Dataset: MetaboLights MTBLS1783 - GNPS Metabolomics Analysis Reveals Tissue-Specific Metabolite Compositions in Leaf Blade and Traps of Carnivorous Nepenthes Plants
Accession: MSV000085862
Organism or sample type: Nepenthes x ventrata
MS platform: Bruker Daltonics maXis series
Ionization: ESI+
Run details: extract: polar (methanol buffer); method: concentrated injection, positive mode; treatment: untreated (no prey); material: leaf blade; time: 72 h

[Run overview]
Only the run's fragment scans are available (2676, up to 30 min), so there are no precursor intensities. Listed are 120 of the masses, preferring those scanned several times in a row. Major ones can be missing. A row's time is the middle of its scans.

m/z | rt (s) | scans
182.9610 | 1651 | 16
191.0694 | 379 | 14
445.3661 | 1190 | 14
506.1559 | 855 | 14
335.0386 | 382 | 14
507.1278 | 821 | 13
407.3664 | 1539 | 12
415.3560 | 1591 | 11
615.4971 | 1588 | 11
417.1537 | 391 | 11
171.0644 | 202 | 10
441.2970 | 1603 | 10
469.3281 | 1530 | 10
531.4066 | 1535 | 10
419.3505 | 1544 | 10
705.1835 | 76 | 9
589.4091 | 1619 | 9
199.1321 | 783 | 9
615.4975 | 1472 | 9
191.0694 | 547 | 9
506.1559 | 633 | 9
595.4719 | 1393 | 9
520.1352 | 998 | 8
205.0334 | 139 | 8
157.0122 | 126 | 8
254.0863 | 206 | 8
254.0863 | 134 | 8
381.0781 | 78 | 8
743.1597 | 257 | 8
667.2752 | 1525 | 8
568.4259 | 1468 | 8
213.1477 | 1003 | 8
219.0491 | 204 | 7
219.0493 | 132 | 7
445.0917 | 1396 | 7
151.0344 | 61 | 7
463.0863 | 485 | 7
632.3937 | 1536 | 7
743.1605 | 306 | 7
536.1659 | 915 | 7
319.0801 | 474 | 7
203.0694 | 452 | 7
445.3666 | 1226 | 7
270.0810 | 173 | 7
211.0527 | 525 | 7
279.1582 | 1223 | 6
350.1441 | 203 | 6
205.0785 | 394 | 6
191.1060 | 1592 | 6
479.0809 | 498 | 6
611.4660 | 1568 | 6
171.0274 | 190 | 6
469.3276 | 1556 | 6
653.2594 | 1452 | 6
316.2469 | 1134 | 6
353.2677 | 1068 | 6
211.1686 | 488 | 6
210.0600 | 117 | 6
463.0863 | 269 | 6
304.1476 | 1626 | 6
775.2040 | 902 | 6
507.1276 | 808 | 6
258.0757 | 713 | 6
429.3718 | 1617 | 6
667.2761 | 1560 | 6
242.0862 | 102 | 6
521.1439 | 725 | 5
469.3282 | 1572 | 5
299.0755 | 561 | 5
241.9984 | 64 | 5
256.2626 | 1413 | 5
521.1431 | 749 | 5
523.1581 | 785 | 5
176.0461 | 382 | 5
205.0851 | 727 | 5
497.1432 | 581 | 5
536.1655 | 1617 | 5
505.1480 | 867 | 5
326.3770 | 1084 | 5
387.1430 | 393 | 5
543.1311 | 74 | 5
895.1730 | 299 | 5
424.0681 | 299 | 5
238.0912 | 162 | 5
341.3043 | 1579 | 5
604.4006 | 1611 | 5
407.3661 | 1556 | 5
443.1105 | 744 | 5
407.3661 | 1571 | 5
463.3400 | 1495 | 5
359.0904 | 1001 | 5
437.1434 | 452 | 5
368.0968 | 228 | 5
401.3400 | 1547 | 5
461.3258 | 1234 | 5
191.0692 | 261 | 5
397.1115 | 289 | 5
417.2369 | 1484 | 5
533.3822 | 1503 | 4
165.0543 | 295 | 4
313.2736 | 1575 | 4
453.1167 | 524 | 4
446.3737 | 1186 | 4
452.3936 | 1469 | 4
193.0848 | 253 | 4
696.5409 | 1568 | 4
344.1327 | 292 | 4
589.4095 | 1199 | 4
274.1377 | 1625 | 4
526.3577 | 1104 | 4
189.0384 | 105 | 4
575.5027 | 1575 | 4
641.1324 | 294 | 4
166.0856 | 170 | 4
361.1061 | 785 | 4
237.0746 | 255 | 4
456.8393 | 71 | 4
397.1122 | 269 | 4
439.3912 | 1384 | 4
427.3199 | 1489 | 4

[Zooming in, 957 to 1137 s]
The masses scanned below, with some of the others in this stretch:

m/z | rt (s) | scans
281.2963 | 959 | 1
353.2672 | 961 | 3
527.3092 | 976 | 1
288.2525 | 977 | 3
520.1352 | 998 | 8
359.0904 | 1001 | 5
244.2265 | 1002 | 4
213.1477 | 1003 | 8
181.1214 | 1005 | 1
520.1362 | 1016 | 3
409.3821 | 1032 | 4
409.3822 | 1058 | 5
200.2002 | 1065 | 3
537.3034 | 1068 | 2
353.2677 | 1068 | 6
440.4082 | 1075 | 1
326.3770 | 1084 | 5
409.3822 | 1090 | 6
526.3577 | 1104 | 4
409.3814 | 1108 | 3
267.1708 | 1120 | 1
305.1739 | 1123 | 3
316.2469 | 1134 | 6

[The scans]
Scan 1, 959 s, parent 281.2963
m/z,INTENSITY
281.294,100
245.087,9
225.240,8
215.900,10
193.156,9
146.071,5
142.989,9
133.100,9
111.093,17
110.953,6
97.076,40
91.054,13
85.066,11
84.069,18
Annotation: Fragments with one fitting formula: 97.076 C5H9N2+.

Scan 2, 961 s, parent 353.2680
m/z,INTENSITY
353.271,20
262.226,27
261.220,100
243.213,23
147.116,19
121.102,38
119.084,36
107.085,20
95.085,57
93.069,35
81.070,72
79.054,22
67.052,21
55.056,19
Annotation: The ion is C21H37O4+. A better scan would help confirm this.

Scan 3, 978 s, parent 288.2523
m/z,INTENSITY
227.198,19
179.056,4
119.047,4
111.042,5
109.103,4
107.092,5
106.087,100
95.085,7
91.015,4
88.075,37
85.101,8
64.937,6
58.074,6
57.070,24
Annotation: Tentatively Lauryl diethanolamide, CCCCCCCCCCCC(=O)N(CCO)CCO or a related isomer (C16H33NO3, [M+H]+). Confidence 0.50. Likely class: Fatty Acyls. A better scan would help confirm this.
Fragment ions:
- 57.070 C4H9+
- 85.101 C6H13+
- 88.075 C4H10NO+
- 95.085 C7H11+
- 106.087 C4H12NO2+

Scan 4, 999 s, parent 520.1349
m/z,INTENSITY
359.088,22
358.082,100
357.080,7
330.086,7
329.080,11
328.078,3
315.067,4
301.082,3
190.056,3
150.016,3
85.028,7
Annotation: Neutral losses: C6H10O5 to 358.082. Fragments with one fitting formula: 85.028 C4H5O2+.

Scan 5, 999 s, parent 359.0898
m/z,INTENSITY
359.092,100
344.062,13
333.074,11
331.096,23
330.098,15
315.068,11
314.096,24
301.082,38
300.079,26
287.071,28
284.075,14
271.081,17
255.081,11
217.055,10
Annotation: Tentative composition C22H15O5+.

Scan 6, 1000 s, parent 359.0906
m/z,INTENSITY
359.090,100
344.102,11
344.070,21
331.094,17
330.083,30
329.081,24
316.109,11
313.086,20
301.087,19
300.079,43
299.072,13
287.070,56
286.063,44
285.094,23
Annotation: Tentative composition C22H15O5+. A better scan would help confirm this.

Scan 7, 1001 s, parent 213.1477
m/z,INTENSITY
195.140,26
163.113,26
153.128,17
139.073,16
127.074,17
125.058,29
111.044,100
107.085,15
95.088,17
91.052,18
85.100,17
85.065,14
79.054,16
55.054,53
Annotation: The ion is C12H21O3+. A better scan would help confirm this. Confidence 0.97.
Fragment ions:
- 55.054 C4H7+
- 79.054 C6H7+
- 85.065 C5H9O+
- 85.100 C6H13+
- 107.085 C8H11+
- 111.044 C6H7O2+
- 153.128 C10H17O+

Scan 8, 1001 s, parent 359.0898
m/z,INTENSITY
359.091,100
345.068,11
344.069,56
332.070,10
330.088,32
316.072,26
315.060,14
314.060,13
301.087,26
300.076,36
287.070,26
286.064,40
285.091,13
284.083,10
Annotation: Tentative composition C22H15O5+. A better scan would help confirm this.

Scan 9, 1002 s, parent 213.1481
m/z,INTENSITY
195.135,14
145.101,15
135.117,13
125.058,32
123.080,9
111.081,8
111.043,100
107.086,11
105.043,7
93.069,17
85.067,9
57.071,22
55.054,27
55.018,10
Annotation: The ion is C12H21O3+. A better scan would help confirm this. Confidence 0.97.
Chance of each structure for C12H20O3 [M+H]+:
- 23% Dihydrojasmonic Acid, CCCCCC1C(=O)CCC1CC(=O)O
- 3% 3-hexan-2-yl-4-(methoxymethyl)-2H-furan-5-one, CCCCC(C)C1=C(COC)C(=O)OC1
- 74% none of these
Fragment ions:
- 55.018 C3H3O+
- 55.054 C4H7+
- 107.086 C8H11+
- 111.043 C6H7O2+
- 123.080 C8H11O+
- 135.117 C10H15+
- 145.101 C11H13+

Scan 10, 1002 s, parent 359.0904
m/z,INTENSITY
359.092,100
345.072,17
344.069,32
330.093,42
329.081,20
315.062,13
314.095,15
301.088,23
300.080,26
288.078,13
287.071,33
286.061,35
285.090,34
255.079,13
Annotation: Tentative composition C22H15O5+. A better scan would help confirm this.

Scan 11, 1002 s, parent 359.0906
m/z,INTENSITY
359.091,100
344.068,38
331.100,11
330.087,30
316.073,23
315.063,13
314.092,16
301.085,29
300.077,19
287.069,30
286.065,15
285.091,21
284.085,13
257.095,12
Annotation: C22H15O5+; most likely C22H14O5 as [M+H]+. No structure assigned. Confidence 0.74.
Fragment ions:
- 257.095 C19H13O+
- 285.091 C20H13O2+
- 287.069 C19H11O3+
- 300.077 C20H12O3+•
- 301.085 C20H13O3+
- 314.092 C21H14O3+•
- 316.073 C20H12O4+•
- 330.087 C21H14O4+•
- 344.068 C21H12O5+•
- 359.091 C22H15O5+ precursor

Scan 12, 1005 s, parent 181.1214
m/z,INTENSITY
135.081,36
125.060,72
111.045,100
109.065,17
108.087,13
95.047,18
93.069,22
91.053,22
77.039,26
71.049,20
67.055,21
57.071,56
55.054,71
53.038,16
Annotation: C11H17O2+; most likely C11H16O2 as [M+H]+. No structure assigned. Confidence 0.81.
Fragment ions:
- 53.038 C4H5+
- 55.054 C4H7+
- 71.049 C4H7O+
- 77.039 C6H5+
- 109.065 C7H9O+
- 111.045 C6H7O2+
- 125.060 C7H9O2+
- 135.081 C9H11O+

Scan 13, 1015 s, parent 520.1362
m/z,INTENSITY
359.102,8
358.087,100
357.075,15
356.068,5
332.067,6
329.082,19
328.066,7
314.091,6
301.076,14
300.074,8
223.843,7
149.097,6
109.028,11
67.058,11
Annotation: Fragments with one fitting formula: 149.097 C10H13O+. Ranked ion formulas (unconfirmed): C23H26N3O9S+ 0.21.

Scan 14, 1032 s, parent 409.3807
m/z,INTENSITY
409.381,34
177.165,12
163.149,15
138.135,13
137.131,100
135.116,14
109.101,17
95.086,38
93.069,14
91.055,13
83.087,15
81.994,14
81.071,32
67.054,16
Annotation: Tentative composition C30H49+. A better scan would help confirm this. Confidence 0.85.
Fragment ions:
- 67.054 C5H7+
- 81.071 C6H9+
- 91.055 C7H7+
- 93.069 C7H9+
- 95.086 C7H11+
- 109.101 C8H13+
- 135.116 C10H15+
- 137.131 C10H17+
- 163.149 C12H19+
- 409.381 C30H49+ precursor

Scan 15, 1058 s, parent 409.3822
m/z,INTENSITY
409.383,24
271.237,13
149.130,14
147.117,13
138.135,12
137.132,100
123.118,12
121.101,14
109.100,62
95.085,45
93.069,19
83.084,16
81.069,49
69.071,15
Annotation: Tentative composition C30H49+. Confidence 0.87.
Fragment ions:
- 81.069 C6H9+
- 93.069 C7H9+
- 95.085 C7H11+
- 121.101 C9H13+
- 137.132 C10H17+
- 147.117 C11H15+
- 409.383 C30H49+ precursor

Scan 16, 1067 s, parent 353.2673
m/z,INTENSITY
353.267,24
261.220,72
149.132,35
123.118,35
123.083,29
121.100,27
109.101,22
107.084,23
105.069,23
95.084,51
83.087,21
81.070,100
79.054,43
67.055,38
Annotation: The ion is C21H37O4+.

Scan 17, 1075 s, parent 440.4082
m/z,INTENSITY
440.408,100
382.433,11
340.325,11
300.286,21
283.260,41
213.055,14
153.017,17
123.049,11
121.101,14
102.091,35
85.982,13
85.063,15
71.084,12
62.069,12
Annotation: Tentative composition C27H54NO3+.

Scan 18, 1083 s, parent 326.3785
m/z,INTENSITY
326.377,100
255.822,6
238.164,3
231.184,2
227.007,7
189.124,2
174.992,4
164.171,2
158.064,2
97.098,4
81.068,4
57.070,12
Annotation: The ion is C22H48N+. A better scan would help confirm this.

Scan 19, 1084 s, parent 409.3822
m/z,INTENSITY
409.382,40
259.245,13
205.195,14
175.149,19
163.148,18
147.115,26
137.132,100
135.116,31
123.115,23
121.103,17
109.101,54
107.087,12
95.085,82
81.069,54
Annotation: The ion is C30H49+. A better scan would help confirm this. Confidence 0.93.
Fragment ions:
- 81.069 C6H9+
- 95.085 C7H11+
- 109.101 C8H13+
- 135.116 C10H15+
- 137.132 C10H17+
- 163.148 C12H19+
- 205.195 C15H25+
- 409.382 C30H49+ precursor

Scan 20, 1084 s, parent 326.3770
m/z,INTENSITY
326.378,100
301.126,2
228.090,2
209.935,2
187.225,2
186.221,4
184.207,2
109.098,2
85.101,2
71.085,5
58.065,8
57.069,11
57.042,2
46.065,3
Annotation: The ion is C22H48N+. Confidence 0.96. Likely class: Organonitrogen compounds. A better scan would help confirm this.
Fragment ions:
- 46.065 C2H8N+
- 57.069 C4H9+
- 58.065 C3H8N+
- 71.085 C5H11+
- 85.101 C6H13+
- 184.207 C12H26N+
- 186.221 C12H28N+
- 326.378 C22H48N+ precursor

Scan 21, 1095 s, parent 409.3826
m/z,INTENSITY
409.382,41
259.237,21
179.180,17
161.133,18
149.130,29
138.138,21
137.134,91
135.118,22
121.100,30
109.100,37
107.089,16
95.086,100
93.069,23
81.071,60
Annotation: Tentative composition C30H49+.

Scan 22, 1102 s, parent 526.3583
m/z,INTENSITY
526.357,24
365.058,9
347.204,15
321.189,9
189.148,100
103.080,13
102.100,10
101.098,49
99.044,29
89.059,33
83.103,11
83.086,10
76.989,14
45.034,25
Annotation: C25H52NO10+; most likely C25H48O10 as [M+NH4]+. No structure assigned. A better scan would help confirm this. Confidence 0.90.
Chance of each structure for C25H48O10 [M+NH4]+:
- 28% bis[2-[2-(2-butoxyethoxy)ethoxy]ethyl] pentanedioate, CCCCOCCOCCOCCOC(=O)CCCC(=O)OCCOCCOCCOCCCC
- 72% none of these
Fragment ions:
- 45.034 C2H5O+
- 83.086 C6H11+
- 89.059 C4H9O2+
- 99.044 C5H7O2+
- 189.148 C10H21O3+
- 321.189 C15H29O7+
- 526.357 C25H52NO10+ precursor

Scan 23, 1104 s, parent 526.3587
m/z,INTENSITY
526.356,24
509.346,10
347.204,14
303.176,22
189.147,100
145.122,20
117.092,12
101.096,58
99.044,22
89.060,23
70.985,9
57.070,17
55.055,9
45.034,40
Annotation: C25H52NO10+; most likely C25H48O10 as [M+NH4]+. No structure assigned. Confidence 0.89.
Chance of each structure for C25H48O10 [M+NH4]+:
- 33% bis[2-[2-(2-butoxyethoxy)ethoxy]ethyl] pentanedioate, CCCCOCCOCCOCCOC(=O)CCCC(=O)OCCOCCOCCOCCCC
- 3% CCCCOCCOCCOCCOC(=O)CCC(CCOCCOCCOCCCC)C(=O)O
- 64% none of these
Fragment ions:
- 45.034 C2H5O+
- 57.070 C4H9+
- 89.060 C4H9O2+
- 99.044 C5H7O2+
- 101.096 C6H13O+
- 117.092 C6H13O2+
- 145.122 C8H17O2+
- 189.147 C10H21O3+
- 526.356 C25H52NO10+ precursor

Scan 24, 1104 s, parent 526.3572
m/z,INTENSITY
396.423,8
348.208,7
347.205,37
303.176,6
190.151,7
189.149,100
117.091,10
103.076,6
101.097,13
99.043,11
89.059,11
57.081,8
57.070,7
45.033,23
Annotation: [M+NH4]+ of C25H48O10; best candidate, uncertain: bis[2-[2-(2-butoxyethoxy)ethoxy]ethyl] pentanedioate, CCCCOCCOCCOCCOC(=O)CCCC(=O)OCCOCCOCCOCCCC. Confidence 0.60.
Chance of each structure for C25H48O10 [M+NH4]+:
- 60% bis[2-[2-(2-butoxyethoxy)ethoxy]ethyl] pentanedioate, CCCCOCCOCCOCCOC(=O)CCCC(=O)OCCOCCOCCOCCCC
- 40% none of these
Fragment ions:
- 45.033 C2H5O+
- 57.070 C4H9+
- 89.059 C4H9O2+
- 99.043 C5H7O2+
- 101.097 C6H13O+
- 103.076 C5H11O2+
- 117.091 C6H13O2+
- 189.149 C10H21O3+

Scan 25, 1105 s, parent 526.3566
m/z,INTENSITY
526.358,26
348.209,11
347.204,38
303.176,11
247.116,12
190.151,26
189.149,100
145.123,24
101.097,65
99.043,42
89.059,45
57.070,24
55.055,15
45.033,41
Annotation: [M+NH4]+ of C25H48O10; best candidate, uncertain: bis[2-[2-(2-butoxyethoxy)ethoxy]ethyl] pentanedioate, CCCCOCCOCCOCCOC(=O)CCCC(=O)OCCOCCOCCOCCCC. A better scan would help confirm this. Confidence 0.54.
Chance of each structure for C25H48O10 [M+NH4]+:
- 54% bis[2-[2-(2-butoxyethoxy)ethoxy]ethyl] pentanedioate, CCCCOCCOCCOCCOC(=O)CCCC(=O)OCCOCCOCCOCCCC
- 46% none of these
Fragment ions:
- 45.033 C2H5O+
- 55.055 C4H7+
- 57.070 C4H9+
- 99.043 C5H7O2+
- 101.097 C6H13O+
- 145.123 C8H17O2+
- 189.149 C10H21O3+
- 247.116 C11H19O6+
- 526.358 C25H52NO10+ precursor

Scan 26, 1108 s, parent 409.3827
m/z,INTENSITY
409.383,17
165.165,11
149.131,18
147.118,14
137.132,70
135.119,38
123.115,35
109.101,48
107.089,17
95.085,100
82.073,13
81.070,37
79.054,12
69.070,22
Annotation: Tentative composition C30H49+. Confidence 0.87.
Fragment ions:
- 69.070 C5H9+
- 79.054 C6H7+
- 81.070 C6H9+
- 95.085 C7H11+
- 109.101 C8H13+
- 137.132 C10H17+
- 147.118 C11H15+
- 149.131 C11H17+
- 165.165 C12H21+
- 409.383 C30H49+ precursor

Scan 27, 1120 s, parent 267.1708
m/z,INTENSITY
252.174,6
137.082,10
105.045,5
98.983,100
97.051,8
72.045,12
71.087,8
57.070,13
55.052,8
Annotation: Tentative composition C12H28O4P+. Confidence 0.85. Likely class: Organic phosphoric acids and derivatives. A better scan would help confirm this.
Chance of each structure for C12H27O4P [M+H]+:
- 28% Tributyl phosphate, CCCCOP(=O)(OCCCC)OCCCC
- 72% none of these
Fragment ions:
- 57.070 C4H9+
- 98.983 H4O4P+

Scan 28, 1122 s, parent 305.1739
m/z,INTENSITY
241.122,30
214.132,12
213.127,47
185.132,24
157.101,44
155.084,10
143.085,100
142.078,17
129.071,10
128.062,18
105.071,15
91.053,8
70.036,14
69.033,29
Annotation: The ion is C18H25O4+. A better scan would help confirm this. Confidence 0.96.
Fragment ions:
- 69.033 C4H5O+
- 128.062 C10H8+•
- 142.078 C11H10+•
- 143.085 C11H11+
- 157.101 C12H13+
- 185.132 C14H17+
- 213.127 C15H17O+
- 241.122 C16H17O2+

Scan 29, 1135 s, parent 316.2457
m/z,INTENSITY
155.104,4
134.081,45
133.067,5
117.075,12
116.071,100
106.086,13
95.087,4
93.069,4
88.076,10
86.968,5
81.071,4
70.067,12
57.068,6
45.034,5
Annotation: Tentative composition C17H34NO4+. A better scan would help confirm this. Confidence 0.83.
Fragment ions:
- 45.034 C2H5O+
- 88.076 C4H10NO+
- 106.086 C4H12NO2+
- 116.071 C5H10NO2+
- 134.081 C5H12NO3+

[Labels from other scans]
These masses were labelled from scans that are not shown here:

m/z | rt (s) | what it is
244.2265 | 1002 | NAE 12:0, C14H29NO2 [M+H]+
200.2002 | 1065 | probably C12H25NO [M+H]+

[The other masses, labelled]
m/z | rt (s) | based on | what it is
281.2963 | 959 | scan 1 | unassigned
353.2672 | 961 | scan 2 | probably C21H37O4+
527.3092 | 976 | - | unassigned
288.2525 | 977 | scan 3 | tentatively Lauryl diethanolamide or an isomer, C16H33NO3 [M+H]+, usually a lab contaminant
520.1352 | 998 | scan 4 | unassigned
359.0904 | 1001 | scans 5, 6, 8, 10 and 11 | probably C22H14O5 [M+H]+
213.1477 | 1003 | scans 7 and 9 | probably C12H21O3+
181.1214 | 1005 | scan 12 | probably C11H16O2 [M+H]+
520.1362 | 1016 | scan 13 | unassigned
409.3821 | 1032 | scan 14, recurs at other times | tentatively C30H49+ (perhaps background, or a peak's tail)
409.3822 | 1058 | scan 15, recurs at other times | tentatively C30H49+ (perhaps background, or a peak's tail)
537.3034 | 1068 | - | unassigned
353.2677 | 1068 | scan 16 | probably C21H37O4+
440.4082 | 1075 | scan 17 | tentatively C27H54NO3+
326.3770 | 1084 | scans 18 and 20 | probably C22H48N+
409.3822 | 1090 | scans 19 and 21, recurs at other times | probably C30H49+ (perhaps background, or a peak's tail)
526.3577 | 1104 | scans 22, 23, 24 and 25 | tentatively bis[2-[2-(2-butoxyethoxy)ethoxy]ethyl] pentanedioate, C25H48O10 [M+NH4]+, usually a lab contaminant
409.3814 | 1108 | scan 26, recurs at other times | tentatively C30H49+ (perhaps background, or a peak's tail)
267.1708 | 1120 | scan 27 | tentatively C12H28O4P+
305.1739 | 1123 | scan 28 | probably C18H25O4+
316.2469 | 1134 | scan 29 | tentatively C17H34NO4+